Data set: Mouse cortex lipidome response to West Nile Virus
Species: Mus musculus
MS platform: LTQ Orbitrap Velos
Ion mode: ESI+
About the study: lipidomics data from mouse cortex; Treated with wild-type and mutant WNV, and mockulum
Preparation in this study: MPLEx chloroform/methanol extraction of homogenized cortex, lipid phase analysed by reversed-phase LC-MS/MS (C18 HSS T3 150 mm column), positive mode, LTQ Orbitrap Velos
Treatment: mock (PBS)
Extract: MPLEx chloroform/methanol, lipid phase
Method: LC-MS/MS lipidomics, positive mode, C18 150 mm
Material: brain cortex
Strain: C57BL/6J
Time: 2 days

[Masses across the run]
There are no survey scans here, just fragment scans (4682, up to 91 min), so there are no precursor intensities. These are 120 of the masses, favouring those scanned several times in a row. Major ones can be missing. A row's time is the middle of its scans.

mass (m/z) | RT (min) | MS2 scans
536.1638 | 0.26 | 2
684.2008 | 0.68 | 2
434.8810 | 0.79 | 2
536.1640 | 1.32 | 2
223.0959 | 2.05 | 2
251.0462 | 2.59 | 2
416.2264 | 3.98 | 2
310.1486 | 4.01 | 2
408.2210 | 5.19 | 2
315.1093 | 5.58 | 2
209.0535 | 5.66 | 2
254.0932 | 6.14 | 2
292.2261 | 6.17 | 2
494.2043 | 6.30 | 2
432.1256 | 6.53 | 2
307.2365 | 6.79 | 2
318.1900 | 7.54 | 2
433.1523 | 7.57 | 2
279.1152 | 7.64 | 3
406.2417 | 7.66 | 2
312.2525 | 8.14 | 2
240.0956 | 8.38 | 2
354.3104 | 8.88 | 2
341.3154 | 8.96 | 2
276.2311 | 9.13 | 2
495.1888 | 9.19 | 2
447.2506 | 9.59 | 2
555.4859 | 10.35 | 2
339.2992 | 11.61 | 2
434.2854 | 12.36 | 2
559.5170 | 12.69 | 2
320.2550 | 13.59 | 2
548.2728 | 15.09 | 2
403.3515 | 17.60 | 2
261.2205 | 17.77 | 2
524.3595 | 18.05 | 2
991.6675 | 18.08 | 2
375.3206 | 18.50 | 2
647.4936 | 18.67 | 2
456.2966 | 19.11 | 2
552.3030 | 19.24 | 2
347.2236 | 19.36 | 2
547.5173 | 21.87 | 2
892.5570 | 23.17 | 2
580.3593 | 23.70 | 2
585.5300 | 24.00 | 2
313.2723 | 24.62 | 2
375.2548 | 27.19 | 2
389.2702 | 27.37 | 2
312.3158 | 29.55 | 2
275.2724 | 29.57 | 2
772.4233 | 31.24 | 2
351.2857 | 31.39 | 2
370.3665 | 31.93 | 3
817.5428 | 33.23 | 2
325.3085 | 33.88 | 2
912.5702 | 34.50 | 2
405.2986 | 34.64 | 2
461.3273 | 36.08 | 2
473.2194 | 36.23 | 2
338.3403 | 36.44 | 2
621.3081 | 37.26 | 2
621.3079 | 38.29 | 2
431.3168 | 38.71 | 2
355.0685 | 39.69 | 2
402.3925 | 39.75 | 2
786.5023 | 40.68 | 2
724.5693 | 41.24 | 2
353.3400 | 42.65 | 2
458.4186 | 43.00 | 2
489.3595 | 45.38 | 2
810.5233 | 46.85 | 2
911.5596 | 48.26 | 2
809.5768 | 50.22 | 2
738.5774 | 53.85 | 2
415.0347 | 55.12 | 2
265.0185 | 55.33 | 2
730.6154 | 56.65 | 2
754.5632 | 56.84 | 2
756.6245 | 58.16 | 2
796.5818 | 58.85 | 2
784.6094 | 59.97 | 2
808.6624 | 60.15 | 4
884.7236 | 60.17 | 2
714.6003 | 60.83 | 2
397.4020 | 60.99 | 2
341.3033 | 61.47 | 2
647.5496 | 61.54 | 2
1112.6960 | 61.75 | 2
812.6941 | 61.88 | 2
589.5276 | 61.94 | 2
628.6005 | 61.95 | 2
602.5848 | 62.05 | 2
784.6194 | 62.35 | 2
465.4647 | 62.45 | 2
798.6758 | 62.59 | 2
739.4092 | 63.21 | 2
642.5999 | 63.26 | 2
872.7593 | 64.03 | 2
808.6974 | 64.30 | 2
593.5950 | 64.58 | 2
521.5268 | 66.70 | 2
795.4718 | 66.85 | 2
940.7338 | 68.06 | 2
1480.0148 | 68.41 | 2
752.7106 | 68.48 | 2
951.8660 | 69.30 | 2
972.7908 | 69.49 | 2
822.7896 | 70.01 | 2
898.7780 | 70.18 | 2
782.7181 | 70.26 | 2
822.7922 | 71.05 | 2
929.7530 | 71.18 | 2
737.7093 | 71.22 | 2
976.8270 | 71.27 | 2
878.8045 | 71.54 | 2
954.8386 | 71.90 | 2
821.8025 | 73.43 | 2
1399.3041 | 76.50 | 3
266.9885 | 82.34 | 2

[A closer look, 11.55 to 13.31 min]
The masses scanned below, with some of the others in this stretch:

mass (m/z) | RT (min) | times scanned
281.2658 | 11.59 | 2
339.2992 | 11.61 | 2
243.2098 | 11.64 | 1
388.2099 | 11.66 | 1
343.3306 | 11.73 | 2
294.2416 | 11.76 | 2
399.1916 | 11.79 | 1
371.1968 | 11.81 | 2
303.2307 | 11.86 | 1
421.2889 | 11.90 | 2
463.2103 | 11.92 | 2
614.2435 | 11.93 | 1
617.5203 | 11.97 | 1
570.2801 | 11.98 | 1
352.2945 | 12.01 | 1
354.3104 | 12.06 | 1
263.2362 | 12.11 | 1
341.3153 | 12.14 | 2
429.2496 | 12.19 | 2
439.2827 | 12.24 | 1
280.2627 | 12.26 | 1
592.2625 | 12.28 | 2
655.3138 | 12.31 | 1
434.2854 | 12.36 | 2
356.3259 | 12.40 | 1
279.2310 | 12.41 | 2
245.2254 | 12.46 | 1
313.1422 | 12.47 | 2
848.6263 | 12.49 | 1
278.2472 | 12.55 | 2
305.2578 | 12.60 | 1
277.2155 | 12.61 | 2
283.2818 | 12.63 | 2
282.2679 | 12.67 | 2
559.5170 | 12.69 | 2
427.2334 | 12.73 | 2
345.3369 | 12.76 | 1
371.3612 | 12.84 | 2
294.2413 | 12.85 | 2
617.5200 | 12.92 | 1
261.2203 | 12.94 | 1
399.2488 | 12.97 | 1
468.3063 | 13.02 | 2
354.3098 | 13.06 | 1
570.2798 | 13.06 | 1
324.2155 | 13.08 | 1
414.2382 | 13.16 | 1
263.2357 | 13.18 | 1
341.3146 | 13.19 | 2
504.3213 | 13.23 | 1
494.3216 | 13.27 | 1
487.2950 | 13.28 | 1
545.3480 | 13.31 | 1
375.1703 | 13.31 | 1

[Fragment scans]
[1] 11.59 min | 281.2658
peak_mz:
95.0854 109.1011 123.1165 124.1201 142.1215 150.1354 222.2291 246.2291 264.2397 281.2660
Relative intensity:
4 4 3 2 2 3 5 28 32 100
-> Composition C18H34NO+; not identified further. What was isolated is the M+1 isotope of that ion.

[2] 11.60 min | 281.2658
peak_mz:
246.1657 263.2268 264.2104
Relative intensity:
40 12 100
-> Ion formula probably C18H34NO+. What was isolated is the M+1 isotope of that ion.

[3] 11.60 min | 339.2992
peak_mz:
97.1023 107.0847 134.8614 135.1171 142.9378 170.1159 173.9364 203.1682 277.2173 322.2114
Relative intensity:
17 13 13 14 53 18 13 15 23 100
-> Composition C20H39N2O2+; not identified further. A better scan would help confirm this.

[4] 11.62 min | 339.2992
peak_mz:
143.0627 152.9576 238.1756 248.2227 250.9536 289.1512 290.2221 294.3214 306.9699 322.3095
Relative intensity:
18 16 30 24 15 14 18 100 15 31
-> Composition C20H39N2O2+; not identified further. A better scan would help confirm this. Much of the strong signal is not assigned to this ion.

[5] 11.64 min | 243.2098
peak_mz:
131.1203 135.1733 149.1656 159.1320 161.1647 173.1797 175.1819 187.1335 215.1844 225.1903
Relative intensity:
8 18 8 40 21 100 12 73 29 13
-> Ion formula probably C18H27+. Another ion of the same compound would help confirm this. Much of the strong signal is not assigned to this ion.

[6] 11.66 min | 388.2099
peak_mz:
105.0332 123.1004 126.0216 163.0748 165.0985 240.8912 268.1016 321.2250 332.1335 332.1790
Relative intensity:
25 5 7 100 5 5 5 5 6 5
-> Composition C22H30NO5+; not identified further. A better scan would help confirm this.
Peak assignments:
- 105.0332 = C7H5O+
- 163.0748 = C10H11O2+

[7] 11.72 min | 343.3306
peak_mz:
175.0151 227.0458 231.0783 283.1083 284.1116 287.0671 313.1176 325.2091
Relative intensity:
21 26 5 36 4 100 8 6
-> Ion formula probably C20H43N2O2+. A better scan would help confirm this.

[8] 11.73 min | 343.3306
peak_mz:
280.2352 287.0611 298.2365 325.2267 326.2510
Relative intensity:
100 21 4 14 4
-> Ion formula probably C20H43N2O2+. A better scan would help confirm this. Much of the strong signal is not assigned to this ion.

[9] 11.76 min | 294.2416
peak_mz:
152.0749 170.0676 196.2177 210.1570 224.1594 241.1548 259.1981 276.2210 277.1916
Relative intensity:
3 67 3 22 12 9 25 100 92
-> Composition C18H32NO2+; not identified further. A better scan would help confirm this. Much of the strong signal is not assigned to this ion.

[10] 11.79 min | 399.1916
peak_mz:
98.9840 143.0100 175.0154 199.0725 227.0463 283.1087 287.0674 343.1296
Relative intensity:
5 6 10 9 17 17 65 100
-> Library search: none. Candidate ion formulas, none certain: C20H32O6P+ 0.57; C25H28NaO3+ 0.09. The first would be C20H31O6P as [M+H]+. If C20H32O6P+: fragment formulas: 343.1296 C16H24O6P+, 287.0674 C12H16O6P+, 283.1087 C14H20O4P+, 227.0463 C10H12O4P+, 199.0725 C6H16O5P+, 175.0154 C6H8O4P+, 143.0100 C2H8O5P+, 98.9840 H4O4P+. Mass differences fit C4H8 to 343.1296.

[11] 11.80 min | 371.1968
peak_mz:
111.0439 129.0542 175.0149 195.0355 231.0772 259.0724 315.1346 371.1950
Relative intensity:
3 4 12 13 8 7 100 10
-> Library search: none. Candidate ion formulas, none certain: C19H32O5P+ 0.33. Mass differences fit C4H8 to 315.1346.

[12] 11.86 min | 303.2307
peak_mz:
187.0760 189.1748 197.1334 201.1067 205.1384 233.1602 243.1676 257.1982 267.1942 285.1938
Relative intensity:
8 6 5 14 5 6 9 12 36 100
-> Composition C20H31O2+; not identified further. A better scan would help confirm this. Much of the strong signal is not assigned to this ion.

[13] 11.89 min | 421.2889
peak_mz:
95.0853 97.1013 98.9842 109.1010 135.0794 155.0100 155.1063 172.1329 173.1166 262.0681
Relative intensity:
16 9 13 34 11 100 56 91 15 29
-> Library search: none. No formula scored well. Fragments with one fitting formula: 173.1166 C9H17O3+, 172.1329 C9H18NO2+, 155.1063 C9H15O2+, 109.1010 C8H13+, 97.1013 C7H13+, 95.0853 C7H11+.

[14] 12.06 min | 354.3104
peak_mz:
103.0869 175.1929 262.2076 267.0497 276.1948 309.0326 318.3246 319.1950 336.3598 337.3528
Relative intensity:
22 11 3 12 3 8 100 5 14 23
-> Reads as siloxane background ion. A better scan would help confirm this.

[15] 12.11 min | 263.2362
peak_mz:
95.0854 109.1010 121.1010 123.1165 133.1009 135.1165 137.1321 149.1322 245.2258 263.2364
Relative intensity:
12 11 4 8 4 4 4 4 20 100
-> Composition C18H31O+; not identified further. Class: Fatty Acyls.
Peak assignments:
- 95.0854 = C7H11+
- 109.1010 = C8H13+
- 121.1010 = C9H13+
- 123.1165 = C9H15+
- 133.1009 = C10H13+
- 135.1165 = C10H15+
- 137.1321 = C10H17+
- 149.1322 = C11H17+
- 245.2258 = C18H29+ (H2O lost)
- 263.2364 = precursor

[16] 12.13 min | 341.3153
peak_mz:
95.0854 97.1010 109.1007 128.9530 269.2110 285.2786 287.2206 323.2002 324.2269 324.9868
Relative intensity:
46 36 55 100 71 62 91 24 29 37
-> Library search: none. No formula scored well. Fragments with one fitting formula: 109.1007 C8H13+, 97.1010 C7H13+, 95.0854 C7H11+.

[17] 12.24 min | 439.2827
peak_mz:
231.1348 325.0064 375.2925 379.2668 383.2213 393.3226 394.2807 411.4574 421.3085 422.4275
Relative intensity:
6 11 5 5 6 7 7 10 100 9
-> Ion formula probably C28H39O4+. A better scan would help confirm this. Much of the strong signal is not assigned to this ion.

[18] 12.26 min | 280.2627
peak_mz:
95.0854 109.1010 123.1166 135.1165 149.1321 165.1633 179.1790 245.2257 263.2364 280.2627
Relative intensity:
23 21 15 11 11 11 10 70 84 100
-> Likely formula C18H33NO ([M+H]+, ion C18H34NO+).
Peak assignments:
- 95.0854 = C7H11+
- 109.1010 = C8H13+
- 123.1166 = C9H15+
- 135.1165 = C10H15+
- 149.1321 = C11H17+
- 165.1633 = C12H21+
- 179.1790 = C13H23+
- 245.2257 = C18H29+ (H2O + NH3 lost)
- 263.2364 = C18H31O+ (NH3 lost)
- 280.2627 = precursor

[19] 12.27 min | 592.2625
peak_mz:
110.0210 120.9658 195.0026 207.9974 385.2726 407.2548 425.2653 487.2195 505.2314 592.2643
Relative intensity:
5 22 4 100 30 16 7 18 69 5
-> Likely the lipid LPS 22:6 (C28H44NO9P, [M+Na]+).
Peak assignments:
- 110.0210 = C3H5NNaO2+
- 195.0026 = C3H9NaO6P+
- 207.9974 = C3H8NNaO6P+
- 385.2726 = C25H37O3+
- 505.2314 = C25H39NaO7P+ (C3H5NO2 lost)
- 592.2643 = precursor

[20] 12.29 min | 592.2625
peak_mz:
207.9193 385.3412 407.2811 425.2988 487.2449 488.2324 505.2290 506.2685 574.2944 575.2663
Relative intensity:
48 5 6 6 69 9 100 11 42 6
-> Composition C28H44NNaO9P+; not identified further. A better scan would help confirm this.

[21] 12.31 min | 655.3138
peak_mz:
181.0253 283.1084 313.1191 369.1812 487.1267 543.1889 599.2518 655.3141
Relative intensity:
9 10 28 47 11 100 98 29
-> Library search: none. Candidate ion formulas, none certain: C40H44N2NaO5+ 0.23. Mass differences fit C4H8 to 599.2518.

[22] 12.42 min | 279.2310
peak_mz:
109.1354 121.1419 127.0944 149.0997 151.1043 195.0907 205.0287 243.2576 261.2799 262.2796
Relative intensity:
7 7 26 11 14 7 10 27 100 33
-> Composition C18H31O2+; not identified further. A better scan would help confirm this. Much of the strong signal is not assigned to this ion.

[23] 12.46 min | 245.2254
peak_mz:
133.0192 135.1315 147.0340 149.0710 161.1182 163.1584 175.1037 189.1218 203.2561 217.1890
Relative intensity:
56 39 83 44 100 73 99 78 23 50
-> Composition C18H29+; not identified further. A better scan would help confirm this. Much of the strong signal is not assigned to this ion.

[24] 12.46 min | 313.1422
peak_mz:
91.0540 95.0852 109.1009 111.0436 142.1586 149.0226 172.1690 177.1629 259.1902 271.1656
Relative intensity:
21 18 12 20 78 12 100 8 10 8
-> Ion formula probably C19H21O4+. A better scan would help confirm this.

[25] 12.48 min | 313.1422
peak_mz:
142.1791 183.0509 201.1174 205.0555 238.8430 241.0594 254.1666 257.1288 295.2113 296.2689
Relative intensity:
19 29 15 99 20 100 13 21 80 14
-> Ion formula probably C19H21O4+. Much of the strong signal is not assigned to this ion.

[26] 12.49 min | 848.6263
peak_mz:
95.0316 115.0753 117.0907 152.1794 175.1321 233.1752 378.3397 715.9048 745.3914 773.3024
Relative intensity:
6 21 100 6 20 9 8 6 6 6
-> Likely CC(O)COC(C)COC(C)COC(C)COC(C)COC(C)COC(C)COC(C)COC(C)COC(C)COC(C)COC(C)COC(C)COC(C)CO (C42H86O15, [M+NH4]+). Class: Organooxygen compounds.
Possible structures for C42H86O15 [M+NH4]+ (probability):
- CC(O)COC(C)COC(C)COC(C)COC(C)COC(C)COC(C)COC(C)COC(C)COC(C)COC(C)COC(C)COC(C)COC(C)CO: 75%
- other: 25%
Peak assignments:
- 115.0753 = C6H11O2+
- 117.0907 = C6H13O2+
- 175.1321 = C9H19O3+
- 233.1752 = C12H25O4+

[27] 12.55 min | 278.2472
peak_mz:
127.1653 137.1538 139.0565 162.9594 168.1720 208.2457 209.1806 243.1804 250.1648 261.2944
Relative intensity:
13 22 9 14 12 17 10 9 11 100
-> Composition C18H32NO+; not identified further. A better scan would help confirm this. Much of the strong signal is not assigned to this ion.

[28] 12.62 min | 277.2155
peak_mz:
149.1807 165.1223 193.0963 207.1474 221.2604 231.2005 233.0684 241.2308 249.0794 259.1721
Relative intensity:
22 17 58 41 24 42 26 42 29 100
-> Composition C18H29O2+; not identified further. A better scan would help confirm this. Much of the strong signal is not assigned to this ion.

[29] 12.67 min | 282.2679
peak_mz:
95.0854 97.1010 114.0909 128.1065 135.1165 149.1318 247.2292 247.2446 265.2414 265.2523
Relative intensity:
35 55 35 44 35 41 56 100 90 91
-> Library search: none. No formula scored well. Mass differences fit NH3 to 265.2414.

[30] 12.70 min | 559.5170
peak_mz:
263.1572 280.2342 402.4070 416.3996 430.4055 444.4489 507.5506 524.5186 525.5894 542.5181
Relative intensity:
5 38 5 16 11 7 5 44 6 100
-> Reads as inorganic or metal-containing ion.

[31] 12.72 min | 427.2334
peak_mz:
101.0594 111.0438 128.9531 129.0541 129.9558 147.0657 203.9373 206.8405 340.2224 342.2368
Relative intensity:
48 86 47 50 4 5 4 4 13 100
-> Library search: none. No formula scored well. Fragments with one fitting formula: 129.0541 C6H9O3+, 111.0438 C6H7O2+, 101.0594 C5H9O2+.

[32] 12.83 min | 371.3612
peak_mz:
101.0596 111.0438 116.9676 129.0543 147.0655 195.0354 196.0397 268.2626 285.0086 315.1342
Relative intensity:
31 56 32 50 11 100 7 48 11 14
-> Ion formula probably C22H47N2O2+. Much of the strong signal is not assigned to this ion.

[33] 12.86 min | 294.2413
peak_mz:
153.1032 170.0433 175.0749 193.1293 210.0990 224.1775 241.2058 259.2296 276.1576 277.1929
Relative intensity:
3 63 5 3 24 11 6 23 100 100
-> Ion formula probably C18H32NO2+. Much of the strong signal is not assigned to this ion.

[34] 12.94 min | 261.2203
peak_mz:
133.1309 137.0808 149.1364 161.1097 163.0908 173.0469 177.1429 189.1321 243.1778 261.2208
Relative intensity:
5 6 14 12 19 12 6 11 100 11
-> Composition C18H29O+; not identified further. A better scan would help confirm this. Much of the strong signal is not assigned to this ion.

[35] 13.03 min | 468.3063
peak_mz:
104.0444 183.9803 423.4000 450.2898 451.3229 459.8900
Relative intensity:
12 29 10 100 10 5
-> Composition C22H47NO7P+; not identified further. A better scan would help confirm this.

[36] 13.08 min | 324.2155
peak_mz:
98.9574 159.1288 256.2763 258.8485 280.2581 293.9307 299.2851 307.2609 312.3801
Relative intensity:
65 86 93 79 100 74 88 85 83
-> Ion formula probably C18H30NO4+.

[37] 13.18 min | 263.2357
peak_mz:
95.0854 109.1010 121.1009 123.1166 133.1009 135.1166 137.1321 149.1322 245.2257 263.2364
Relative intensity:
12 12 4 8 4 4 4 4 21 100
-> Composition C18H31O+; not identified further.
Peak assignments:
- 95.0854 = C7H11+
- 109.1010 = C8H13+
- 121.1009 = C9H13+
- 123.1166 = C9H15+
- 133.1009 = C10H13+
- 135.1166 = C10H15+
- 137.1321 = C10H17+
- 149.1322 = C11H17+
- 245.2257 = C18H29+ (H2O lost)
- 263.2364 = precursor

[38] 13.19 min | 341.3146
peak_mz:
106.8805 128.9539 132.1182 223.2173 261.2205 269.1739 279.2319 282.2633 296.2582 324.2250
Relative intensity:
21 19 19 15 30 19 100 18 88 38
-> Ion formula probably C20H41N2O2+. A better scan would help confirm this.

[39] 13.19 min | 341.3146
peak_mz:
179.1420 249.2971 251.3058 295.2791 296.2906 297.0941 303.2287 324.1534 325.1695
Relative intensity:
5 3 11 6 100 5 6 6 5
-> Ion formula probably C20H41N2O2+.

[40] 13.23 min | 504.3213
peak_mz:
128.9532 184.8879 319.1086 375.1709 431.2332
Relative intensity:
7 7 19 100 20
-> Likely formula C29H43O4P ([M+NH4]+, ion C29H47NO4P+).
Possible structures for C29H43O4P [M+NH4]+ (probability):
- CC(C)(C)c1cc2c(c(C(C)(C)C)c1)OP(=O)(O)Oc1c(cc(C(C)(C)C)cc1C(C)(C)C)C2: 49%
- other: 51%
Peak assignments:
- 319.1086 = C17H20O4P+
- 375.1709 = C21H28O4P+
- 431.2332 = C25H36O4P+ (C4H11N lost)

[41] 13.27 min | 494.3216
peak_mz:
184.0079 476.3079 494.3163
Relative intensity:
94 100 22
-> Ion formula probably C24H49NO7P+. A better scan would help confirm this.

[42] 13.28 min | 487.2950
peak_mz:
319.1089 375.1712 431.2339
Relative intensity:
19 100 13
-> Elutes with scan 40, and the two masses fit one molecule, C29H43O4P, as [M+NH4]+ there and [M+H]+ here. Tentatively CC(C)(C)c1cc2c(c(C(C)(C)C)c1)OP(=O)(O)Oc1c(cc(C(C)(C)C)cc1C(C)(C)C)C2 (C29H43O4P, [M+H]+).
Possible structures for C29H43O4P [M+H]+ (probability):
- CC(C)(C)c1cc2c(c(C(C)(C)C)c1)OP(=O)(O)Oc1c(cc(C(C)(C)C)cc1C(C)(C)C)C2: 54%
- CC(C)(C)c1ccc2c(C(C)(C)C)c1Cc1c(C(C)(C)C)ccc(c1C(C)(C)C)OP(=O)(O)O2: 4%
- COP1(=O)Oc2c(cc(C(C)(C)C)cc2C(C)(C)C)-c2cc(C(C)(C)C)cc(C(C)(C)C)c2O1: 4%
- CC(C)(C)c1cc2c(c(C(C)(C)C)c1)Cc1c(cc(C(C)(C)C)cc1C(C)(C)C)OP(=O)(O)O2: 4%
- other: 34%
Peak assignments:
- 319.1089 = C17H20O4P+
- 375.1712 = C21H28O4P+
- 431.2339 = C25H36O4P+ (C4H8 lost)

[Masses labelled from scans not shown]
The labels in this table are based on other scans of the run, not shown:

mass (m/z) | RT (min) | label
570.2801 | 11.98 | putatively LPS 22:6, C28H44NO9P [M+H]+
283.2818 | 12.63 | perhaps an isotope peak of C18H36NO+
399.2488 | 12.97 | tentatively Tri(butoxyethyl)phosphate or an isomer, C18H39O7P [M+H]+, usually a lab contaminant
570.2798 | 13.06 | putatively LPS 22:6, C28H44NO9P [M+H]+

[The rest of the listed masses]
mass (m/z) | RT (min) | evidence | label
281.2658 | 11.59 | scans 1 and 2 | perhaps an isotope peak of C18H34NO+
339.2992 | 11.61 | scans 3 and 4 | probably C20H39N2O2+
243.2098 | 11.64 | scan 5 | tentatively C18H27+ (the spectrum may be mixed)
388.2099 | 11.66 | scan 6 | probably C22H30NO5+
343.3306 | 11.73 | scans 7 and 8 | tentatively C20H43N2O2+
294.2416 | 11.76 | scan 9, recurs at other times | probably C18H32NO2+ (the spectrum may be mixed) (perhaps background, or a peak's tail)
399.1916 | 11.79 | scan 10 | no label
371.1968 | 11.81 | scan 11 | no label
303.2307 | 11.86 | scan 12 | probably C20H31O2+ (the spectrum may be mixed)
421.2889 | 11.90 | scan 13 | no label
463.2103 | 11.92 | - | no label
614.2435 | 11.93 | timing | probably [M+2Na-H]+ of the molecule that gives 570.2801 (putatively LPS 22:6)
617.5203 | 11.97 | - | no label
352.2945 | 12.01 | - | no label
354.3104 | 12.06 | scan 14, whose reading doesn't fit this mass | no label
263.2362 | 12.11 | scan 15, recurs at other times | C18H31O+ (perhaps background, or a peak's tail)
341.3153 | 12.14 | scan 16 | no label
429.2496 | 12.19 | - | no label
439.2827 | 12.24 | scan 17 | tentatively C28H39O4+ (the spectrum may be mixed)
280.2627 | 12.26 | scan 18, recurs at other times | probably C18H33NO [M+H]+ (perhaps background, or a peak's tail)
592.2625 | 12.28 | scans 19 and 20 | likely LPS 22:6, C28H44NO9P [M+Na]+
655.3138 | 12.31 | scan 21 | no label
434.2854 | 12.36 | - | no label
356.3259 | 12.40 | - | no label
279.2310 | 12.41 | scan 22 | probably C18H31O2+ (the spectrum may be mixed)
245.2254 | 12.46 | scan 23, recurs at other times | probably C18H29+ (the spectrum may be mixed) (perhaps background, or a peak's tail)
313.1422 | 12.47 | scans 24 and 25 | tentatively C19H21O4+
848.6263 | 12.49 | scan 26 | likely CC(O)COC(C)COC(C)COC(C)COC(C)COC(C)COC(C)COC(C)COC(C)COC(C)COC(C)COC(C)COC(C)COC(C)CO, C42H86O15 [M+NH4]+, usually a lab contaminant
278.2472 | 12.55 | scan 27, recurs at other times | probably C18H32NO+ (the spectrum may be mixed) (perhaps background, or a peak's tail)
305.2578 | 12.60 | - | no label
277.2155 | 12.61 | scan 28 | probably C18H29O2+ (the spectrum may be mixed)
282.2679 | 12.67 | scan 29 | no label
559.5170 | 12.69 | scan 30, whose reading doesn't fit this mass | no label
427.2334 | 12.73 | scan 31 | no label
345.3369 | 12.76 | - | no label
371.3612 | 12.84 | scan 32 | tentatively C22H47N2O2+ (the spectrum may be mixed)
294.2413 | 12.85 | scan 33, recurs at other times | tentatively C18H32NO2+ (the spectrum may be mixed) (perhaps background, or a peak's tail)
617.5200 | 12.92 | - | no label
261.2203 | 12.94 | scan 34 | probably C18H29O+ (the spectrum may be mixed)
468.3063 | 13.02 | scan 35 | probably C22H47NO7P+
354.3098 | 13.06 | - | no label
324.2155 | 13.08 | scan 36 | tentatively C18H30NO4+
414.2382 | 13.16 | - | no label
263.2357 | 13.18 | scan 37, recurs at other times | C18H31O+ (perhaps background, or a peak's tail)
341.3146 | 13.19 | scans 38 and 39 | tentatively C20H41N2O2+
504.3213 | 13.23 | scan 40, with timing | probably [M+NH4]+ of the molecule that gives 487.2950 (C29H43O4P), usually a lab contaminant
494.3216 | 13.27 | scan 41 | tentatively C24H49NO7P+
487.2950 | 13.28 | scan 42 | tentatively CC(C)(C)c1cc2c(c(C(C)(C)C)c1)OP(=O)(O)Oc1c(cc(C(C)(C)C)cc1C(C)(C)C)C2, C29H43O4P [M+H]+, usually a lab contaminant
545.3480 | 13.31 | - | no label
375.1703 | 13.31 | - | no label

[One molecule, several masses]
- At 11.98 min, 2 masses probably come from one molecule, putatively LPS 22:6 (C28H44NO9P): 570.2801 [M+H]+ and 614.2435 [M+2Na-H]+.
- At 13.28 min, 2 masses probably come from one molecule, tentatively CC(C)(C)c1cc2c(c(C(C)(C)C)c1)OP(=O)(O)Oc1c(cc(C(C)(C)C)cc1C(C)(C)C)C2 (C29H43O4P), usually a lab contaminant: 487.2950 [M+H]+ and 504.3213 [M+NH4]+.